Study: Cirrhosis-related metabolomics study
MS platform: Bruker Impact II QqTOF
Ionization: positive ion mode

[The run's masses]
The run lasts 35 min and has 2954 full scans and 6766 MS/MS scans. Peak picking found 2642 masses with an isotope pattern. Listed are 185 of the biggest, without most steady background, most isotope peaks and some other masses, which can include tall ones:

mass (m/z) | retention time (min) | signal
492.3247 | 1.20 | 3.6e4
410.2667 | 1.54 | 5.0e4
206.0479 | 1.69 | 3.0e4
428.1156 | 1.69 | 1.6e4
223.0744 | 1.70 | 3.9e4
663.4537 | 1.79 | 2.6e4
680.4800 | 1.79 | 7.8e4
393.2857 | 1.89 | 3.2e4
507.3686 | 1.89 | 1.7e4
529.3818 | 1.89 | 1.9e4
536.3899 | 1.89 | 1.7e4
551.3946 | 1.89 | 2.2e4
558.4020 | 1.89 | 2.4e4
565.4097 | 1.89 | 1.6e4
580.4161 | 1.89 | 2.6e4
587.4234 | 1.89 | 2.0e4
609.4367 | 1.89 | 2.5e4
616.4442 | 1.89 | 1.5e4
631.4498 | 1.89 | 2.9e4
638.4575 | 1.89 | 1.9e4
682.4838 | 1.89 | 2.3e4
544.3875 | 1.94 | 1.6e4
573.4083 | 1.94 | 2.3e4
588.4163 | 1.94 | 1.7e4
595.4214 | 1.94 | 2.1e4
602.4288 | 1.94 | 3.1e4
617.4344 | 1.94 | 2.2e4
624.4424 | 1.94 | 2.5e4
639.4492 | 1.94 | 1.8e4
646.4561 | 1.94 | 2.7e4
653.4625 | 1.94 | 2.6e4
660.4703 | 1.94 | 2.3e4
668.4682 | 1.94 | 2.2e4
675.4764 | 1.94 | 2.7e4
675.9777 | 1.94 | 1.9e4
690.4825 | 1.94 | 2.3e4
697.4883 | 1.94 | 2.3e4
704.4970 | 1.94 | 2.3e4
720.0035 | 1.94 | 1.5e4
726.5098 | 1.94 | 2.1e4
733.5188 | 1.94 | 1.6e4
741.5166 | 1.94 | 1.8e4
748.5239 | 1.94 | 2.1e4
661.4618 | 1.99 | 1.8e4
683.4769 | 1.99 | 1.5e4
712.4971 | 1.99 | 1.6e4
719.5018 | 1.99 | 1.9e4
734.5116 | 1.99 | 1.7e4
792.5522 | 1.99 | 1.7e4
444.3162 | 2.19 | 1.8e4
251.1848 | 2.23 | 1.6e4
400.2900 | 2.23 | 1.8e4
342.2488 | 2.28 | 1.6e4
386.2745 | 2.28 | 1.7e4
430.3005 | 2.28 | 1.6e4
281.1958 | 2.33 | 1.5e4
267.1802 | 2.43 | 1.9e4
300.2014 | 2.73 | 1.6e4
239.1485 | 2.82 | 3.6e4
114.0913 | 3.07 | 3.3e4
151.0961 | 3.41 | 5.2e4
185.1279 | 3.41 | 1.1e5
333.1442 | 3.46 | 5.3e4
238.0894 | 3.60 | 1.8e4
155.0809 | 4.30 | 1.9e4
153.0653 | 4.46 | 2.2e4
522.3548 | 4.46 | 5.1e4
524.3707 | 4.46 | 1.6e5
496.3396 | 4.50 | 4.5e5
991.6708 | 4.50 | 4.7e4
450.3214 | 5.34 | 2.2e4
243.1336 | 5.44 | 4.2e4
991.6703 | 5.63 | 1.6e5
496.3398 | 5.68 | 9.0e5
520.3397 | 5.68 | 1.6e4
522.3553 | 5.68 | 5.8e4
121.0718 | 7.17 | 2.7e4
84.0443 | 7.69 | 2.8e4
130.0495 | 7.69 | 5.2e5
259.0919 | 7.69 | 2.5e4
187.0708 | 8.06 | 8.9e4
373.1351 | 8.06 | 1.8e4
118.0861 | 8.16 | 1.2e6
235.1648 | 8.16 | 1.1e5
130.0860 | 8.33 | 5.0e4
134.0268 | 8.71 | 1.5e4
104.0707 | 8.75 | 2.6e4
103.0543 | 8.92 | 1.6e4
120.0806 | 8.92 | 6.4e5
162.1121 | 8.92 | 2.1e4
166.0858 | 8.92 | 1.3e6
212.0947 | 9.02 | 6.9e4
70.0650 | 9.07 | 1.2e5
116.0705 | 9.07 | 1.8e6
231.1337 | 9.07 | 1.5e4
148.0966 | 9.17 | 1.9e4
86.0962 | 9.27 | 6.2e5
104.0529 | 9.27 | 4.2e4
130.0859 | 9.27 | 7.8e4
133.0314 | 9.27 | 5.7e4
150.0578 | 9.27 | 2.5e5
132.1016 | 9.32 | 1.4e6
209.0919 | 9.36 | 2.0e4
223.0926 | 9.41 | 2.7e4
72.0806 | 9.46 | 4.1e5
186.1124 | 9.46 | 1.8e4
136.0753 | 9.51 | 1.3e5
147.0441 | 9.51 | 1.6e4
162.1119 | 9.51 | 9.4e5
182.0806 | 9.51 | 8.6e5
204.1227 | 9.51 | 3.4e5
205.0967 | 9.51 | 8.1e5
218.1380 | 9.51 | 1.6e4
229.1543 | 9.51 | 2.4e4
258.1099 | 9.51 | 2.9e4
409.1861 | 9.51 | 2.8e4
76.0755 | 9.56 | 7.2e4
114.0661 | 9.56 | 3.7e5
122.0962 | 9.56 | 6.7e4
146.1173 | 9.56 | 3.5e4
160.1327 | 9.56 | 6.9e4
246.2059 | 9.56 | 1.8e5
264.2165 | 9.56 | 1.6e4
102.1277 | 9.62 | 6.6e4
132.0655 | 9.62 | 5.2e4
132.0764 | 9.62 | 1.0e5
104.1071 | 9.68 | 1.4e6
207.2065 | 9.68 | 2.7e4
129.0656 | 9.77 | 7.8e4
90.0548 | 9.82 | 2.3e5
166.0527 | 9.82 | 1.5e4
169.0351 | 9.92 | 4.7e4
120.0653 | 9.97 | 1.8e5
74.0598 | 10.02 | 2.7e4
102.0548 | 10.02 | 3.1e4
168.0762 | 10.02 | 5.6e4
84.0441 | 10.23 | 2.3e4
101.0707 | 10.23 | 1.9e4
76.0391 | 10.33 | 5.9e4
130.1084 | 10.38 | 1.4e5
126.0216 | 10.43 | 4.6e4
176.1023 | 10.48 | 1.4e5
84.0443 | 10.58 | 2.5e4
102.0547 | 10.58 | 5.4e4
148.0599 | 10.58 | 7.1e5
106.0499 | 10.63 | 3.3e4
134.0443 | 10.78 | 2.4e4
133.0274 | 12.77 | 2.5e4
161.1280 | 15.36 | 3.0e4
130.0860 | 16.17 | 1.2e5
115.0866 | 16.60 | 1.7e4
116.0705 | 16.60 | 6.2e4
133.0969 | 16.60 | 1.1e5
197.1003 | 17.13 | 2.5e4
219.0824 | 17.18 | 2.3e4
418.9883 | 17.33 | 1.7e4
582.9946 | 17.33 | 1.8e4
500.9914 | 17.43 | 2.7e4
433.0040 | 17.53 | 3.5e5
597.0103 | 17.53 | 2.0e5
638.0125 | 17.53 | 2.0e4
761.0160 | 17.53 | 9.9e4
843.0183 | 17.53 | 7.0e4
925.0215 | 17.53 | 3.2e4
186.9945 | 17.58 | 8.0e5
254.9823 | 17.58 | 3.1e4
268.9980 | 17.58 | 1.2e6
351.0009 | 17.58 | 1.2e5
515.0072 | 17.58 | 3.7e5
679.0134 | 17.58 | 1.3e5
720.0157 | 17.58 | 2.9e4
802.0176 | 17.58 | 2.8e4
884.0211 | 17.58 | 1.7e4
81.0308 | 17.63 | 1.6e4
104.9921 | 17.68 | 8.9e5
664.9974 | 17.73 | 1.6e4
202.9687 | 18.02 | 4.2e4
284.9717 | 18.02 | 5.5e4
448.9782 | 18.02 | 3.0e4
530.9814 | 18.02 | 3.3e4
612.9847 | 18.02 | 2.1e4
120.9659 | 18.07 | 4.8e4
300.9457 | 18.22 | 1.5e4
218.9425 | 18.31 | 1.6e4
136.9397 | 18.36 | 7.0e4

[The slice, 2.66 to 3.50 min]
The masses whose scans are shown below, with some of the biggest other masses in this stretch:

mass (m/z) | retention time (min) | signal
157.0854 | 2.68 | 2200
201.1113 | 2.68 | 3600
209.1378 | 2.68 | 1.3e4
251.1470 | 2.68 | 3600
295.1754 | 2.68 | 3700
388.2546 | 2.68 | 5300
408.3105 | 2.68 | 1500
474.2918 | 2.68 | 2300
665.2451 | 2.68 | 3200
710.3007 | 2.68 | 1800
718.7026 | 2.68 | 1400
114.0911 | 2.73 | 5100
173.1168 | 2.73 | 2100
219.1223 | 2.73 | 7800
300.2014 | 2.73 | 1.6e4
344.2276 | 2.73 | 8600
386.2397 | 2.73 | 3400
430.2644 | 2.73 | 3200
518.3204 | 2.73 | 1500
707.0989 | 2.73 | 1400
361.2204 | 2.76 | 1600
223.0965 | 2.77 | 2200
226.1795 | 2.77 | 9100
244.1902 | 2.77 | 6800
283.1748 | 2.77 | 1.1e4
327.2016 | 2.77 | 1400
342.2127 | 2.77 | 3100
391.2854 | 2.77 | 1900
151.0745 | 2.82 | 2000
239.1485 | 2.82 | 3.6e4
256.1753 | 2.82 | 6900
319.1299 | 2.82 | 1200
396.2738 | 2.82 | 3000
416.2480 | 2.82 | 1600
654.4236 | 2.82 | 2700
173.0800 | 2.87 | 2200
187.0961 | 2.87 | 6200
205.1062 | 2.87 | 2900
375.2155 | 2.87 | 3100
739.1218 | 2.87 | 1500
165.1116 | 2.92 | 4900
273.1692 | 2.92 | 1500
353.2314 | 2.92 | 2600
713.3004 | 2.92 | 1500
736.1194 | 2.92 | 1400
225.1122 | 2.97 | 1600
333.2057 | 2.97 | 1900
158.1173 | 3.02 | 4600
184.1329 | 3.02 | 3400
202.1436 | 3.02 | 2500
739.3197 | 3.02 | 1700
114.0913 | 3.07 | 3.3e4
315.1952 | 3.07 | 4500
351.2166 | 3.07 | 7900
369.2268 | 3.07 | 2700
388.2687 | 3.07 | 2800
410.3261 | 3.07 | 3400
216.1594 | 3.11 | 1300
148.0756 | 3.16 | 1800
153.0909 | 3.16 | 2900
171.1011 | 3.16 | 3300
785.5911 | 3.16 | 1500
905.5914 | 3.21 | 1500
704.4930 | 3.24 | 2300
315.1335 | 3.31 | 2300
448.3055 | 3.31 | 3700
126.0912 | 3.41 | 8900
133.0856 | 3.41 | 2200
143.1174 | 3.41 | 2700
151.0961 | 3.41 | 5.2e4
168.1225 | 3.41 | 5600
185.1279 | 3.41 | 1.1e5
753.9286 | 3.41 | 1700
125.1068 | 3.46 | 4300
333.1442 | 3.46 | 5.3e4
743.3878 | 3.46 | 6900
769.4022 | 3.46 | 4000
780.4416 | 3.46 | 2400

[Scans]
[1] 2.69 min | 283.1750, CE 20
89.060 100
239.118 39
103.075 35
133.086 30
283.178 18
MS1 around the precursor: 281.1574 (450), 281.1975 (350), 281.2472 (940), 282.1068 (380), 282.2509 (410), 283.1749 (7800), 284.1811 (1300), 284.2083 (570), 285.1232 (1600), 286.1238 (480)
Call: Tentatively Hexaethylene glycol, OCCOCCOCCOCCOCCOCCO (C12H26O7, [M+H]+). Confidence 0.68. Likely class: Organooxygen compounds.
Ranked candidates for C12H26O7 [M+H]+:
Hexaethylene glycol, OCCOCCOCCOCCOCCOCCO 0.68
none of these 0.32
Peak formulas, by exact mass:
89.060 = C4H9O2+
103.075 = C5H11O2+
133.086 = C6H13O3+
283.178 = C12H27O7+ precursor

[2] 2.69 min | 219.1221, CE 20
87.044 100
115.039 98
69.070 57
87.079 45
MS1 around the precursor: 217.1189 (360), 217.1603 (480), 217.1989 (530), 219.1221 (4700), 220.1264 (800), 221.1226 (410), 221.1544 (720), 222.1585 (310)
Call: Tentatively neopentyl glycol glutarate, CC(C)(CO)COC(=O)CCCC(=O)O (C10H18O5, [M+H]+). Confidence 0.63. Likely class: Hydroxy acids and derivatives.
Ranked candidates for C10H18O5 [M+H]+:
neopentyl glycol glutarate, CC(C)(CO)COC(=O)CCCC(=O)O 0.63
5-(5-hydroxypentoxy)-5-oxopentanoic acid, O=C(O)CCCC(=O)OCCCCCO 0.04
none of these 0.33
Peak formulas, by exact mass:
69.070 = C5H9+
87.044 = C4H7O2+
87.079 = C5H11O+
115.039 = C5H7O3+

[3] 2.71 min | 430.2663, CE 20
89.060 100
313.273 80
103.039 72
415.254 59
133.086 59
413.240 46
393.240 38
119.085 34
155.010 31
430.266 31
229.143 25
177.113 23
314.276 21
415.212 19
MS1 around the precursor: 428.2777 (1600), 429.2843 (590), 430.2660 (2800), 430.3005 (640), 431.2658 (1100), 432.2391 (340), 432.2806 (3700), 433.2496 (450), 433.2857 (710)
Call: Ion formula probably C18H40NO10+. This spectrum alone may not be enough to confirm it. Confidence 0.56.
Peak formulas, by exact mass:
89.060 = C4H9O2+
103.039 = C4H7O3+
119.085 = C9H11+
133.086 = C6H13O3+
177.113 = C8H17O4+
229.143 = C12H21O4+
413.240 = C18H37O10+
430.266 = C18H40NO10+ precursor

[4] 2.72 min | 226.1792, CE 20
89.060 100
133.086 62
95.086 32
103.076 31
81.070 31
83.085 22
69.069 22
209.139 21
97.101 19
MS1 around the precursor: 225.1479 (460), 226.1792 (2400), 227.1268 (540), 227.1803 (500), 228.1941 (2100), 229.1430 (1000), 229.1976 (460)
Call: Ion formula probably C13H24NO2+. Confidence 0.69.
Peak formulas, by exact mass:
69.069 = C5H9+
81.070 = C6H9+
83.085 = C6H11+
95.086 = C7H11+
97.101 = C7H13+
103.076 = C5H11O2+

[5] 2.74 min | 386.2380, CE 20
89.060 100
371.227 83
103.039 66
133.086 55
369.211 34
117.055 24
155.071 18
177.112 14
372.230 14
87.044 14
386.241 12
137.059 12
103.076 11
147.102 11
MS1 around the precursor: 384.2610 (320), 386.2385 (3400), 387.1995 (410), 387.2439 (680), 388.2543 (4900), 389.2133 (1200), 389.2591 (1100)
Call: Ion formula probably C16H36NO9+. This spectrum alone may not be enough to confirm it. Confidence 0.82.
Peak formulas, by exact mass:
87.044 = C4H7O2+
89.060 = C4H9O2+
103.039 = C4H7O3+
103.076 = C5H11O2+
117.055 = C5H9O3+
133.086 = C6H13O3+
137.059 = C8H9O2+
147.102 = C7H15O3+
155.071 = C8H11O3+
177.112 = C8H17O4+
369.211 = C16H33O9+
386.241 = C16H36NO9+ precursor

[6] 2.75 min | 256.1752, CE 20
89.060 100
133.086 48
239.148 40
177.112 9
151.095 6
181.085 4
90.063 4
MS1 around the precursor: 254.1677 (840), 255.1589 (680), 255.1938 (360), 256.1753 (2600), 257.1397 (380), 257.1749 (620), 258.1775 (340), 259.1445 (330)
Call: [M+NH4]+ of C10H22O6: pentaethylene glycol, OCCOCCOCCOCCOCCO. Confidence 0.91.
Ranked candidates for C10H22O6 [M+NH4]+:
pentaethylene glycol, OCCOCCOCCOCCOCCO 0.91
none of these 0.09
Peak formulas, by exact mass:
89.060 = C4H9O2+ from *CCOCCO
133.086 = C6H13O3+ from *CCOCCOCCO
151.095 = C6H15O4+ from *OCCOCCOCCO
177.112 = C8H17O4+ from *CCOCCOCCOCCO
239.148 = C10H23O6+

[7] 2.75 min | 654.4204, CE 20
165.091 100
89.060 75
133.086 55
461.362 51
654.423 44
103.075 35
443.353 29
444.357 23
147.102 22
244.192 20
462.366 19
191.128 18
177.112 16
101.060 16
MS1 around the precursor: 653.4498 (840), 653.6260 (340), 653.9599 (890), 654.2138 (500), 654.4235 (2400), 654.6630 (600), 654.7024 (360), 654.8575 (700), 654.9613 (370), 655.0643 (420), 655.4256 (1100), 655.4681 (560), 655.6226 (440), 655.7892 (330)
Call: Ion formula probably C35H60NO10+. This spectrum alone may not be enough to confirm it. Confidence 0.72. The spectrum may be mixed.
Peak formulas, by exact mass:
101.060 = C5H9O2+
103.075 = C5H11O2+
147.102 = C7H15O3+
165.091 = C10H13O2+
191.128 = C9H19O4+
244.192 = C13H26NO3+
443.353 = C29H47O3+
461.362 = C29H49O4+
654.423 = C35H60NO10+ precursor

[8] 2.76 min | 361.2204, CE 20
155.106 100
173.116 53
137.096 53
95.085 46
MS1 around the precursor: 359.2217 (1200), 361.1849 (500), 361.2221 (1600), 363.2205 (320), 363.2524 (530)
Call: Likely formula C18H32O7 ([M+H]+, ion C18H33O7+). A better scan would help confirm this. Confidence 0.87.
Peak formulas, by exact mass:
95.085 = C7H11+
137.096 = C9H13O+
155.106 = C9H15O2+
173.116 = C9H17O3+

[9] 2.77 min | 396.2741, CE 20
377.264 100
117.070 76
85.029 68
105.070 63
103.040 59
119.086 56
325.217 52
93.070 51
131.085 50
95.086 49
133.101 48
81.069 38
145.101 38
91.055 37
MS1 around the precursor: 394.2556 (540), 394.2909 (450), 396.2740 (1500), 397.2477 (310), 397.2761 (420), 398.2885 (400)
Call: Likely formula C22H34O5 ([M+NH4]+, ion C22H38NO5+). A better scan would help confirm this. Confidence 0.76.
Peak formulas, by exact mass:
81.069 = C6H9+
85.029 = C4H5O2+
91.055 = C7H7+
93.070 = C7H9+
95.086 = C7H11+
103.040 = C4H7O3+
105.070 = C8H9+
117.070 = C9H9+
119.086 = C9H11+
131.085 = C10H11+
133.101 = C10H13+
145.101 = C11H13+
325.217 = C22H29O2+

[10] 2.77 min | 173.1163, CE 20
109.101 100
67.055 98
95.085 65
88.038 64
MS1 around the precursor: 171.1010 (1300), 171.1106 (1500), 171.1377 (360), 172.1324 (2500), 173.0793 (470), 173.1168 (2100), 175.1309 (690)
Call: Likely formula C9H16O3 ([M+H]+, ion C9H17O3+). Confidence 0.77.
Ranked candidates for C9H16O3 [M+H]+:
Hexacyclonate, O=C(O)CC1(CO)CCCCC1 0.39
none of these 0.61
Peak formulas, by exact mass:
67.055 = C5H7+
95.085 = C7H11+
109.101 = C8H13+

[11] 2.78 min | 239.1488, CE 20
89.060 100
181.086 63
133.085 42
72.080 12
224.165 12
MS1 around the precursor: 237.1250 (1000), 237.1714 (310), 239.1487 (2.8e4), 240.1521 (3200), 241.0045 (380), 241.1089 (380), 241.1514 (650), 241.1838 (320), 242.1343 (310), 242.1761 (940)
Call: Elutes with scan 6, and the two masses fit one molecule, C10H22O6, as [M+NH4]+ there and [M+H]+ here. Tentatively pentaethylene glycol, OCCOCCOCCOCCOCCO (C10H22O6, [M+H]+). Confidence 0.65.
Ranked candidates for C10H22O6 [M+H]+:
pentaethylene glycol, OCCOCCOCCOCCOCCO 0.65
none of these 0.35
Peak formulas, by exact mass:
89.060 = C4H9O2+
133.085 = C6H13O3+

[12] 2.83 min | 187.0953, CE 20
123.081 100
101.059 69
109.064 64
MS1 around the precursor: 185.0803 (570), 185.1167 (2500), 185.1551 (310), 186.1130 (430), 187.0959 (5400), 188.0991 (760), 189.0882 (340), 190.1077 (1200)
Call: Likely formula C9H14O4 ([M+H]+, ion C9H15O4+). A better scan would help confirm this. Confidence 0.82.
Peak formulas, by exact mass:
101.059 = C5H9O2+
109.064 = C7H9O+
123.081 = C8H11O+

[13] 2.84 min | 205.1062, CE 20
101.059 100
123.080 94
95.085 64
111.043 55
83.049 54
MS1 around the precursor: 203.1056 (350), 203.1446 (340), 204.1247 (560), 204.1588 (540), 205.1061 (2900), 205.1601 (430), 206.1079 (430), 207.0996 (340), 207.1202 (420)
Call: Ion formula probably C9H17O5+. Confidence 0.84.
Peak formulas, by exact mass:
83.049 = C5H7O+
95.085 = C7H11+
101.059 = C5H9O2+
111.043 = C6H7O2+
123.080 = C8H11O+

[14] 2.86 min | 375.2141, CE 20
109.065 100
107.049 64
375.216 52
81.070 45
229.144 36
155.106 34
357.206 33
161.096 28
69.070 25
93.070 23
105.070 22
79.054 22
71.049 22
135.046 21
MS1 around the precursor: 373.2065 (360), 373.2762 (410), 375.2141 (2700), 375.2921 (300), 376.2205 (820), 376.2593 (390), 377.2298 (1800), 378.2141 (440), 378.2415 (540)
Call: Ion formula probably C20H32NaO5+. This ion alone may not settle the call. Confidence 0.70.
Peak formulas, by exact mass:
69.070 = C5H9+
71.049 = C4H7O+
79.054 = C6H7+
81.070 = C6H9+
93.070 = C7H9+
105.070 = C8H9+
107.049 = C7H7O+
109.065 = C7H9O+
161.096 = C11H13O+
229.144 = C12H21O4+
357.206 = C20H30NaO4+
375.216 = C20H32NaO5+ precursor

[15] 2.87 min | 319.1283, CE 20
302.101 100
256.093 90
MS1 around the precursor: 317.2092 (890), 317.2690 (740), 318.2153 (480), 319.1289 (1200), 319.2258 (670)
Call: Composition C16H19N2O5+; not identified further. A better scan would help confirm this. Confidence 0.96.
Peak formulas, by exact mass:
302.101 = C16H16NO5+

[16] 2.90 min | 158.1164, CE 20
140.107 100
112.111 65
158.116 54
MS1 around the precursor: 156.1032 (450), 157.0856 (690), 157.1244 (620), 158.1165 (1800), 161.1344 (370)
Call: Likely formula C8H15NO2 ([M+H]+, ion C8H16NO2+). A better scan would help confirm this. Confidence 0.92.
Peak formulas, by exact mass:
112.111 = C7H14N+
140.107 = C8H14NO+
158.116 = C8H16NO2+ precursor

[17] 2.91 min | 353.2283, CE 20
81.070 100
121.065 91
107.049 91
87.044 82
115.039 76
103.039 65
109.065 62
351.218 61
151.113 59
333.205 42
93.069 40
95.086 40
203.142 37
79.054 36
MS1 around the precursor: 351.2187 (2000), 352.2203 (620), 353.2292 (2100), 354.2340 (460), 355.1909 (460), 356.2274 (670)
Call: Ion formula probably C20H33O5+. A better scan would help confirm this. Confidence 0.69.
Peak formulas, by exact mass:
79.054 = C6H7+
81.070 = C6H9+
87.044 = C4H7O2+
93.069 = C7H9+
95.086 = C7H11+
103.039 = C4H7O3+
107.049 = C7H7O+
109.065 = C7H9O+
115.039 = C5H7O3+
121.065 = C8H9O+
151.113 = C10H15O+
203.142 = C14H19O+

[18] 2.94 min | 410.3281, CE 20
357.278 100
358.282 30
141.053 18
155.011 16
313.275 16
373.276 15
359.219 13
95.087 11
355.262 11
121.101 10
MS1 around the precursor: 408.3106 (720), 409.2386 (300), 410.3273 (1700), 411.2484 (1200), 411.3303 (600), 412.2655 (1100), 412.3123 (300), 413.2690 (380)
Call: [M+NH4]+ of C24H40O4; a weak lead is Deoxycholic acid, CC(CCC(=O)O)C1CCC2C3CCC4CC(O)CCC4(C)C3CC(O)C12C or something close to it. Confidence 0.64. Likely class: Steroids and steroid derivatives.
Ranked candidates for C24H40O4 [M+NH4]+:
Isodeoxycholic acid, CC(CCC(=O)O)C1CCC2C3C(O)CC4CCCCC4(C)C3CC(O)C12C 0.05
Deoxycholic acid, CC(CCC(=O)O)C1CCC2C3CCC4CC(O)CCC4(C)C3CC(O)C12C 0.05
ChenoDeoxyCholic acid, CC(CCC(=O)O)C1CCC2C3C(O)CC4CC(O)CCC4(C)C3CCC12C 0.04
Hyodeoxycholic acid, CC(CCC(=O)O)C1CCC2C3CC(O)C4CC(O)CCC4(C)C3CCC12C 0.03
CCC1C(O)C2C3CCC(C(C)CCC(=O)O)C3CCC2C2CCC(O)CC12 0.03
none of these 0.80
Peak formulas, by exact mass:
95.087 = C7H11+
121.101 = C9H13+
141.053 = C7H9O3+
313.275 = C19H37O3+
357.278 = C24H37O2+

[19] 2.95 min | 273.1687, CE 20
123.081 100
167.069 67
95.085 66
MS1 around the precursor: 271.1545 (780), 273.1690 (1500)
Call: Ion formula probably C14H25O5+. A better scan would help confirm this. Confidence 0.72.
Peak formulas, by exact mass:
95.085 = C7H11+
123.081 = C8H11O+

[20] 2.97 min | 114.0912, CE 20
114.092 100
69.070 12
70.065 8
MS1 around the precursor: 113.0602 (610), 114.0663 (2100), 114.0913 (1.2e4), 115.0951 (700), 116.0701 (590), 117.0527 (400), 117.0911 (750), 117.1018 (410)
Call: Composition C6H12NO+; not identified further. Confidence 0.99.
Ranked candidates for C6H11NO [M+H]+:
2,4,5-trimethyl-2,5-dihydro-1,3-oxazole, CC1=NC(C)OC1C 0.11
none of these 0.89
Peak formulas, by exact mass:
69.070 = C5H9+
70.065 = C4H8N+
114.092 = C6H12NO+ precursor

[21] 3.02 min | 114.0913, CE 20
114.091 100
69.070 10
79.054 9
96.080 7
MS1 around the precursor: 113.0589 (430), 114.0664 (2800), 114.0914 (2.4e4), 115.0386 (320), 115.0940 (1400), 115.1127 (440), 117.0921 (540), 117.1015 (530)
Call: Likely Caprolactam, OC1=NCCCCC1 (C6H11NO, [M+H]+). Confidence 0.71.
Ranked candidates for C6H11NO [M+H]+:
Caprolactam, OC1=NCCCCC1 0.71
none of these 0.29
Peak formulas, by exact mass:
69.070 = C5H9+
79.054 = C6H7+
96.080 = C6H10N+
114.091 = C6H12NO+ precursor

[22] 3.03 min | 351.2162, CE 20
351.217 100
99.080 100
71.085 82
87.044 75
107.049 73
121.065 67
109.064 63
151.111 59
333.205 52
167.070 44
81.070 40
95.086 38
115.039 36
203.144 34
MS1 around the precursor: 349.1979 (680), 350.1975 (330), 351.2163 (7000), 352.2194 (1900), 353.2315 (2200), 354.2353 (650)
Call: Likely formula C20H30O5 ([M+H]+, ion C20H31O5+). Confidence 0.79.
Peak formulas, by exact mass:
71.085 = C5H11+
81.070 = C6H9+
87.044 = C4H7O2+
95.086 = C7H11+
99.080 = C6H11O+
107.049 = C7H7O+
109.064 = C7H9O+
115.039 = C5H7O3+
121.065 = C8H9O+
151.111 = C10H15O+
167.070 = C9H11O3+
203.144 = C14H19O+
333.205 = C20H29O4+
351.217 = C20H31O5+ precursor

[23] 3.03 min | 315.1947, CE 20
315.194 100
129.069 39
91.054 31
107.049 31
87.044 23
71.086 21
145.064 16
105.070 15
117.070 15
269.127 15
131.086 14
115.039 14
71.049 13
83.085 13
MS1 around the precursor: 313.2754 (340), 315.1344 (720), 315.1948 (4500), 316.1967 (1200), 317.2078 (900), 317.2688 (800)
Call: Appears at about the same time as scan 22, and the two masses fit one molecule, C20H30O5, as [M+H]+ there and [M+H-2H2O]+ here. That would make the ion C20H27O3+.
Peak formulas, by exact mass:
71.049 = C4H7O+
71.086 = C5H11+
83.085 = C6H11+
87.044 = C4H7O2+
91.054 = C7H7+
105.070 = C8H9+
107.049 = C7H7O+
115.039 = C5H7O3+
117.070 = C9H9+
129.069 = C10H9+
131.086 = C10H11+
145.064 = C10H9O+
315.194 = C20H27O3+ precursor

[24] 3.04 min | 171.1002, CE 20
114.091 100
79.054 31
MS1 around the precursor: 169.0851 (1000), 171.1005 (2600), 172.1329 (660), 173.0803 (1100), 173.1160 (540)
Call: Composition C9H15O3+; not identified further. A better scan would help confirm this. Some main peaks are unassigned, so the spectrum may be mixed.

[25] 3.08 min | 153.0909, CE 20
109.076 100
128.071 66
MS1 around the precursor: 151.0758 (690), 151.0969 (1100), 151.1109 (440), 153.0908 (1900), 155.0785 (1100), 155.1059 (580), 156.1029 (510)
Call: Composition C9H13O2+; not identified further. A better scan would help confirm this. Some main peaks are unassigned, so the spectrum may be mixed.

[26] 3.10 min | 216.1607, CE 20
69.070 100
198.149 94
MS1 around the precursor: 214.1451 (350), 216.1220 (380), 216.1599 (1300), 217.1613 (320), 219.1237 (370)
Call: Composition C11H22NO3+; not identified further. A better scan would help confirm this. Confidence 0.97.
Peak formulas, by exact mass:
69.070 = C5H9+
198.149 = C11H20NO2+

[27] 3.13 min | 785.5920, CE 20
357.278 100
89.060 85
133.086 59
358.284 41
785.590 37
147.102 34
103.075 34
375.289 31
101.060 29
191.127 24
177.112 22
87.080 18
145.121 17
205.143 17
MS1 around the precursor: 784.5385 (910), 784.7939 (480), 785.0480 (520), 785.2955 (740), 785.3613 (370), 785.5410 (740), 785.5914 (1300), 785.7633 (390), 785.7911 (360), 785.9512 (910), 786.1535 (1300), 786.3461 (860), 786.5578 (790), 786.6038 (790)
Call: Appears at about the same time as scan 18, and the two masses fit one molecule, C24H40O4, as [M+NH4]+ there and [2M+H]+ here. The ion is then C48H81O8+.
Peak formulas, by exact mass:
87.080 = C5H11O+
101.060 = C5H9O2+
103.075 = C5H11O2+
145.121 = C8H17O2+
147.102 = C7H15O3+
191.127 = C9H19O4+
205.143 = C10H21O4+
357.278 = C24H37O2+
375.289 = C24H39O3+
785.590 = C48H81O8+ precursor

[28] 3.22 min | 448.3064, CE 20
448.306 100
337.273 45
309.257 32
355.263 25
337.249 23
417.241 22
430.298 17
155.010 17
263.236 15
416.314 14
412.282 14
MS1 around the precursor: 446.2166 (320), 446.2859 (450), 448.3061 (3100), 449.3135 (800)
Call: Ion formula probably C26H42NO5+. This spectrum alone may not be enough to confirm it. Confidence 0.62.
Peak formulas, by exact mass:
263.236 = C18H31O+
309.257 = C23H33+
337.249 = C24H33O+
337.273 = C21H37O3+
355.263 = C24H35O2+
412.282 = C26H38NO3+
430.298 = C26H40NO4+
448.306 = C26H42NO5+ precursor

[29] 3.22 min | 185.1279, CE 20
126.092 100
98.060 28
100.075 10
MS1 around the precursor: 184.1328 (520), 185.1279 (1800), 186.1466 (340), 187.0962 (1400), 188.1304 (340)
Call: Tentatively N-[3-(2-oxopyrrolidin-1-yl)propyl]acetamide, CC(=O)NCCCN1CCCC1=O (C9H16N2O2, [M+H]+). Confidence 0.70.
Ranked candidates for C9H16N2O2 [M+H]+:
N-[3-(2-oxopyrrolidin-1-yl)propyl]acetamide, CC(=O)NCCCN1CCCC1=O 0.70
none of these 0.30
Peak formulas, by exact mass:
98.060 = C5H8NO+
100.075 = C5H10NO+
126.092 = C7H12NO+

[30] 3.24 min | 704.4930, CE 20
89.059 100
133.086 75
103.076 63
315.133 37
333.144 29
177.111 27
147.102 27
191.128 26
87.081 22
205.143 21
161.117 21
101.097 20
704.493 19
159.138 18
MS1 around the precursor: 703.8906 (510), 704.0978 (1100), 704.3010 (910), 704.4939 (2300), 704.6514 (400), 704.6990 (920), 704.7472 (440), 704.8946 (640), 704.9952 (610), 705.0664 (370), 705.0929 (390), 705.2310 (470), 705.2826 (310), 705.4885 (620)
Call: Ion formula probably C37H70NO11+. This spectrum alone may not be enough to confirm it. Confidence 0.55. The spectrum may be mixed.
Peak formulas, by exact mass:
87.081 = C5H11O+
101.097 = C6H13O+
103.076 = C5H11O2+
147.102 = C7H15O3+
159.138 = C9H19O2+
161.117 = C8H17O3+
191.128 = C9H19O4+
205.143 = C10H21O4+
333.144 = C22H21O3+
704.493 = C37H70NO11+ precursor

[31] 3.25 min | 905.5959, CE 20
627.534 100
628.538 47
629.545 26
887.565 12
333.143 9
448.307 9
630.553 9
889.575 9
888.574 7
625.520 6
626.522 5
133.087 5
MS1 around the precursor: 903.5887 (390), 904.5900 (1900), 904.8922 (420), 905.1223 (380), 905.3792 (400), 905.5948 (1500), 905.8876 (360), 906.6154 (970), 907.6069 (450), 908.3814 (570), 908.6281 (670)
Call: Ion formula probably C47H87NO13P+. What was isolated is the M+1 isotope of that ion. Confidence 0.76.

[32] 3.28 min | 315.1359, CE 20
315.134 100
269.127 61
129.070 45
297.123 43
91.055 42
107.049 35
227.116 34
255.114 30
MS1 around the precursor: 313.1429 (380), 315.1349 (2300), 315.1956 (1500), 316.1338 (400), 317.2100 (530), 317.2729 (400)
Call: Ion formula probably C17H19N2O4+. Confidence 0.72.
Ranked candidates for C17H18N2O4 [M+H]+:
CCOc1ccc(C=NNC(=O)C(O)c2ccccc2)c(O)c1 0.10
CCOc1cc(C=NNC(=O)C(O)c2ccccc2)ccc1O 0.04
none of these 0.86
Peak formulas, by exact mass:
91.055 = C7H7+
107.049 = C7H7O+
129.070 = C10H9+
227.116 = C14H15N2O+
255.114 = C15H15N2O2+
269.127 = C16H17N2O2+
297.123 = C17H17N2O3+
315.134 = C17H19N2O4+ precursor

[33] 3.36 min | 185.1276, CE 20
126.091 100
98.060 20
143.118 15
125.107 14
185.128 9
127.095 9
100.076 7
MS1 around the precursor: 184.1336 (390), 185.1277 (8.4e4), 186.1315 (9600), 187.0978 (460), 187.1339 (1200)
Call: Likely N-[3-(2-oxopyrrolidin-1-yl)propyl]acetamide, CC(=O)NCCCN1CCCC1=O (C9H16N2O2, [M+H]+). Confidence 0.77. Likely class: Pyrrolidines.
Ranked candidates for C9H16N2O2 [M+H]+:
N-[3-(2-oxopyrrolidin-1-yl)propyl]acetamide, CC(=O)NCCCN1CCCC1=O 0.77
none of these 0.23
Peak formulas, by exact mass:
98.060 = C5H8NO+
100.076 = C5H10NO+
125.107 = C7H13N2+
126.091 = C7H12NO+ from *CCCN1CCCC1=O
143.118 = C7H15N2O+
185.128 = C9H17N2O2+ precursor

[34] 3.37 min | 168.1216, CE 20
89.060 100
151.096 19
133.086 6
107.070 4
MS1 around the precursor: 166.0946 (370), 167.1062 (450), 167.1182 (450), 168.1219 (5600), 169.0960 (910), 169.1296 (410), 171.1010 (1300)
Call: Likely Triethylene glycol, OCCOCCOCCO (C6H14O4, [M+NH4]+). Confidence 0.81. Likely class: Organooxygen compounds.
Ranked candidates for C6H14O4 [M+NH4]+:
Triethylene glycol, OCCOCCOCCO 0.81
none of these 0.19
Peak formulas, by exact mass:
89.060 = C4H9O2+ from *CCOCCO
133.086 = C6H13O3+
151.096 = C6H15O4+

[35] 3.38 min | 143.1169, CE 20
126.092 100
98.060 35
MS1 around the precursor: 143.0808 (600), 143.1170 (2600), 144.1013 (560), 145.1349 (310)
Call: Elutes with scan 33, which has this ion among its fragments, so it may be a piece formed before the scan. Going by this scan only: Likely formula C7H14N2O ([M+H]+, ion C7H15N2O+). Confidence 0.84.
Peak formulas, by exact mass:
98.060 = C5H8NO+
126.092 = C7H12NO+

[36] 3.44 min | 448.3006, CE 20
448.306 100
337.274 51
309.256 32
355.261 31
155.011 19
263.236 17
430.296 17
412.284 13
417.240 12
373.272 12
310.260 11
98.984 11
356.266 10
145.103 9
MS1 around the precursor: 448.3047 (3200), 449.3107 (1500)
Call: Ion formula probably C26H42NO5+. Confidence 0.84. Likely class: Steroids and steroid derivatives. A better scan would help confirm this.
Ranked candidates for C26H43NO6 [M+H-H2O]+:
glycocholic acid, CC(CCC(=O)NCC(=O)O)C1CCC2C3C(O)CC4CC(O)CCC4(C)C3CC(O)C12C 0.11
none of these 0.89
Peak formulas, by exact mass:
145.103 = C11H13+
263.236 = C18H31O+
309.256 = C23H33+
337.274 = C21H37O3+
355.261 = C24H35O2+
373.272 = C24H37O3+
412.284 = C26H38NO3+
430.296 = C26H40NO4+
448.306 = C26H42NO5+ precursor

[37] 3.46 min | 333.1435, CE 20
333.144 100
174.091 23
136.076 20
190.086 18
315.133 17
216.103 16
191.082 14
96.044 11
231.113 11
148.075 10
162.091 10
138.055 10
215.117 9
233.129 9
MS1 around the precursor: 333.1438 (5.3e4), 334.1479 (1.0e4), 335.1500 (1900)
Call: Ion formula probably C17H21N2O5+. A better scan would help confirm this. Confidence 0.87.
Peak formulas, by exact mass:
96.044 = C5H6NO+
136.076 = C8H10NO+
138.055 = C7H8NO2+
148.075 = C9H10NO+
162.091 = C10H12NO+
174.091 = C11H12NO+
190.086 = C11H12NO2+
191.082 = C10H11N2O2+
215.117 = C13H15N2O+
216.103 = C13H14NO2+
231.113 = C13H15N2O2+
233.129 = C13H17N2O2+
315.133 = C17H19N2O4+
333.144 = C17H21N2O5+ precursor

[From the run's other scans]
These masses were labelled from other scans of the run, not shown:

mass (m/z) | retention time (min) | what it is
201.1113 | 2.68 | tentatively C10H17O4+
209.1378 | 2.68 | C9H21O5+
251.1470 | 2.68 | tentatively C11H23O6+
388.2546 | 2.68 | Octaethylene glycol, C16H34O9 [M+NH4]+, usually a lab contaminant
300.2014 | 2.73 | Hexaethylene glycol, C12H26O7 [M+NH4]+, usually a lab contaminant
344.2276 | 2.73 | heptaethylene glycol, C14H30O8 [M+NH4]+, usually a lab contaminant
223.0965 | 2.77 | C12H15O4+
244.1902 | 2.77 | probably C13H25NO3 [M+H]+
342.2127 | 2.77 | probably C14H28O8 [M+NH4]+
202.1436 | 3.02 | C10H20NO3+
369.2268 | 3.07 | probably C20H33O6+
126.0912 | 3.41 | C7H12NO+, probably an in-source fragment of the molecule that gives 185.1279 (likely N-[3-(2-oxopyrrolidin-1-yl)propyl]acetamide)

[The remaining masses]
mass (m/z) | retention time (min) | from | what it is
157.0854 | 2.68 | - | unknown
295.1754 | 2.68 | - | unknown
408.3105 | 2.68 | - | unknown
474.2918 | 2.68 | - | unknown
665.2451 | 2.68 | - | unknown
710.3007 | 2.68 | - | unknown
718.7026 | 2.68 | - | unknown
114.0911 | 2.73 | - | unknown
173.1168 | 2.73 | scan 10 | probably C9H16O3 [M+H]+
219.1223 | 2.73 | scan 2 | tentatively neopentyl glycol glutarate, C10H18O5 [M+H]+
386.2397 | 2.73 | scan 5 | tentatively C16H36NO9+
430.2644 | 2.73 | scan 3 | tentatively C18H40NO10+
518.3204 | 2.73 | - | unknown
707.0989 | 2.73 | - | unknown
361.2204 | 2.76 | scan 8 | probably C18H32O7 [M+H]+
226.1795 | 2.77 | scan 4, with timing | probably [M+H-H2O]+ of the molecule that gives 244.1902 (C13H25NO3)
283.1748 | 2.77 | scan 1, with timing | probably [M+H]+ of the molecule that gives 300.2014 (Hexaethylene glycol), usually a lab contaminant
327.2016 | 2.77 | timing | probably [M+H]+ of the molecule that gives 344.2276 (heptaethylene glycol), usually a lab contaminant
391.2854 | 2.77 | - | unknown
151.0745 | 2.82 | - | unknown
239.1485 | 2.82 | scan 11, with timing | probably [M+H]+ of the molecule that gives 256.1753 (pentaethylene glycol), usually a lab contaminant
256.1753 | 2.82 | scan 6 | pentaethylene glycol, C10H22O6 [M+NH4]+, usually a lab contaminant
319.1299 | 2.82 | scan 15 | probably C16H19N2O5+
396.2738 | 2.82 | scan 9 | probably C22H34O5 [M+NH4]+
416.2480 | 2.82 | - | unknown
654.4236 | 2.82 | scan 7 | tentatively C35H60NO10+ (the spectrum may be mixed)
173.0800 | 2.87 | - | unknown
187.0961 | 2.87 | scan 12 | probably C9H14O4 [M+H]+
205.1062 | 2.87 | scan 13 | tentatively C9H17O5+
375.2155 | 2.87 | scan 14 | tentatively C20H32NaO5+
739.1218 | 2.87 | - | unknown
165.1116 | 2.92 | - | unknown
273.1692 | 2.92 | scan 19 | tentatively C14H25O5+
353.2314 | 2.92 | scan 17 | tentatively C20H33O5+
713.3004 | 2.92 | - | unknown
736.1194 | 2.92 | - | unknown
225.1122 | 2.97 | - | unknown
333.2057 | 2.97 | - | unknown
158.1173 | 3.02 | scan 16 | probably C8H15NO2 [M+H]+
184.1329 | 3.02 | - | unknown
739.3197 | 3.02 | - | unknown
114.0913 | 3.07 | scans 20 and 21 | likely Caprolactam, C6H11NO [M+H]+, usually a lab contaminant
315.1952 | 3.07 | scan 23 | tentatively C20H27O3+
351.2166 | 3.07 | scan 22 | probably C20H30O5 [M+H]+
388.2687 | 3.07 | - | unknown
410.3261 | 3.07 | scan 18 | tentatively Deoxycholic acid or an isomer, C24H40O4 [M+NH4]+
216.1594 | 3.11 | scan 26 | probably C11H22NO3+
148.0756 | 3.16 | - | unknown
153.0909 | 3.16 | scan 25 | probably C9H13O2+ (the spectrum may be mixed)
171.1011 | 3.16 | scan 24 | probably C9H15O3+ (the spectrum may be mixed)
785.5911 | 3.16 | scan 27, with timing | probably [2M+H]+ of the molecule that gives 410.3261 (tentatively Deoxycholic acid or an isomer)
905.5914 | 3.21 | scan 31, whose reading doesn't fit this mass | unknown
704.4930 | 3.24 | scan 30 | tentatively C37H70NO11+ (the spectrum may be mixed)
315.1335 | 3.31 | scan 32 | tentatively C17H19N2O4+
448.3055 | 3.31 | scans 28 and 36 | tentatively C26H42NO5+
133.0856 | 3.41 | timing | probably [M+H-H2O]+ of the molecule that gives 168.1225 (likely Triethylene glycol), usually a lab contaminant
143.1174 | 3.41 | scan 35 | probably C7H14N2O [M+H]+
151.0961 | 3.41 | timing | probably [M+H]+ of the molecule that gives 168.1225 (likely Triethylene glycol), usually a lab contaminant
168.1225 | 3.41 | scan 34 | likely Triethylene glycol, C6H14O4 [M+NH4]+, usually a lab contaminant
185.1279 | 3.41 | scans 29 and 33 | likely N-[3-(2-oxopyrrolidin-1-yl)propyl]acetamide, C9H16N2O2 [M+H]+
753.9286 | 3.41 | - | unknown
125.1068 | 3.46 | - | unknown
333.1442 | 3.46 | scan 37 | tentatively C17H21N2O5+
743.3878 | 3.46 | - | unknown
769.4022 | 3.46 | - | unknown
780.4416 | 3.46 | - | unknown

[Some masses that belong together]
- At 2.73 min, 2 masses probably come from one molecule, Hexaethylene glycol (C12H26O7), usually a lab contaminant: 300.2014 [M+NH4]+ and 283.1748 [M+H]+.
- At 2.73 min, 2 masses probably come from one molecule, heptaethylene glycol (C14H30O8), usually a lab contaminant: 344.2276 [M+NH4]+ and 327.2016 [M+H]+.
- At 2.77 min, 2 masses probably come from one molecule, C13H25NO3: 244.1902 [M+H]+ and 226.1795 [M+H-H2O]+.
- At 2.82 min, 2 masses probably come from one molecule, pentaethylene glycol (C10H22O6), usually a lab contaminant: 256.1753 [M+NH4]+ and 239.1485 [M+H]+.
- At 3.07 min, 2 masses probably come from one molecule, tentatively Deoxycholic acid or an isomer (C24H40O4): 410.3261 [M+NH4]+ and 785.5911 [2M+H]+.
- At 3.41 min, 2 masses probably come from one molecule, likely N-[3-(2-oxopyrrolidin-1-yl)propyl]acetamide (C9H16N2O2): 185.1279 [M+H]+ and 126.0912 fragment.
- At 3.41 min, 3 masses probably come from one molecule, likely Triethylene glycol (C6H14O4), usually a lab contaminant: 168.1225 [M+NH4]+, 151.0961 [M+H]+ and 133.0856 [M+H-H2O]+.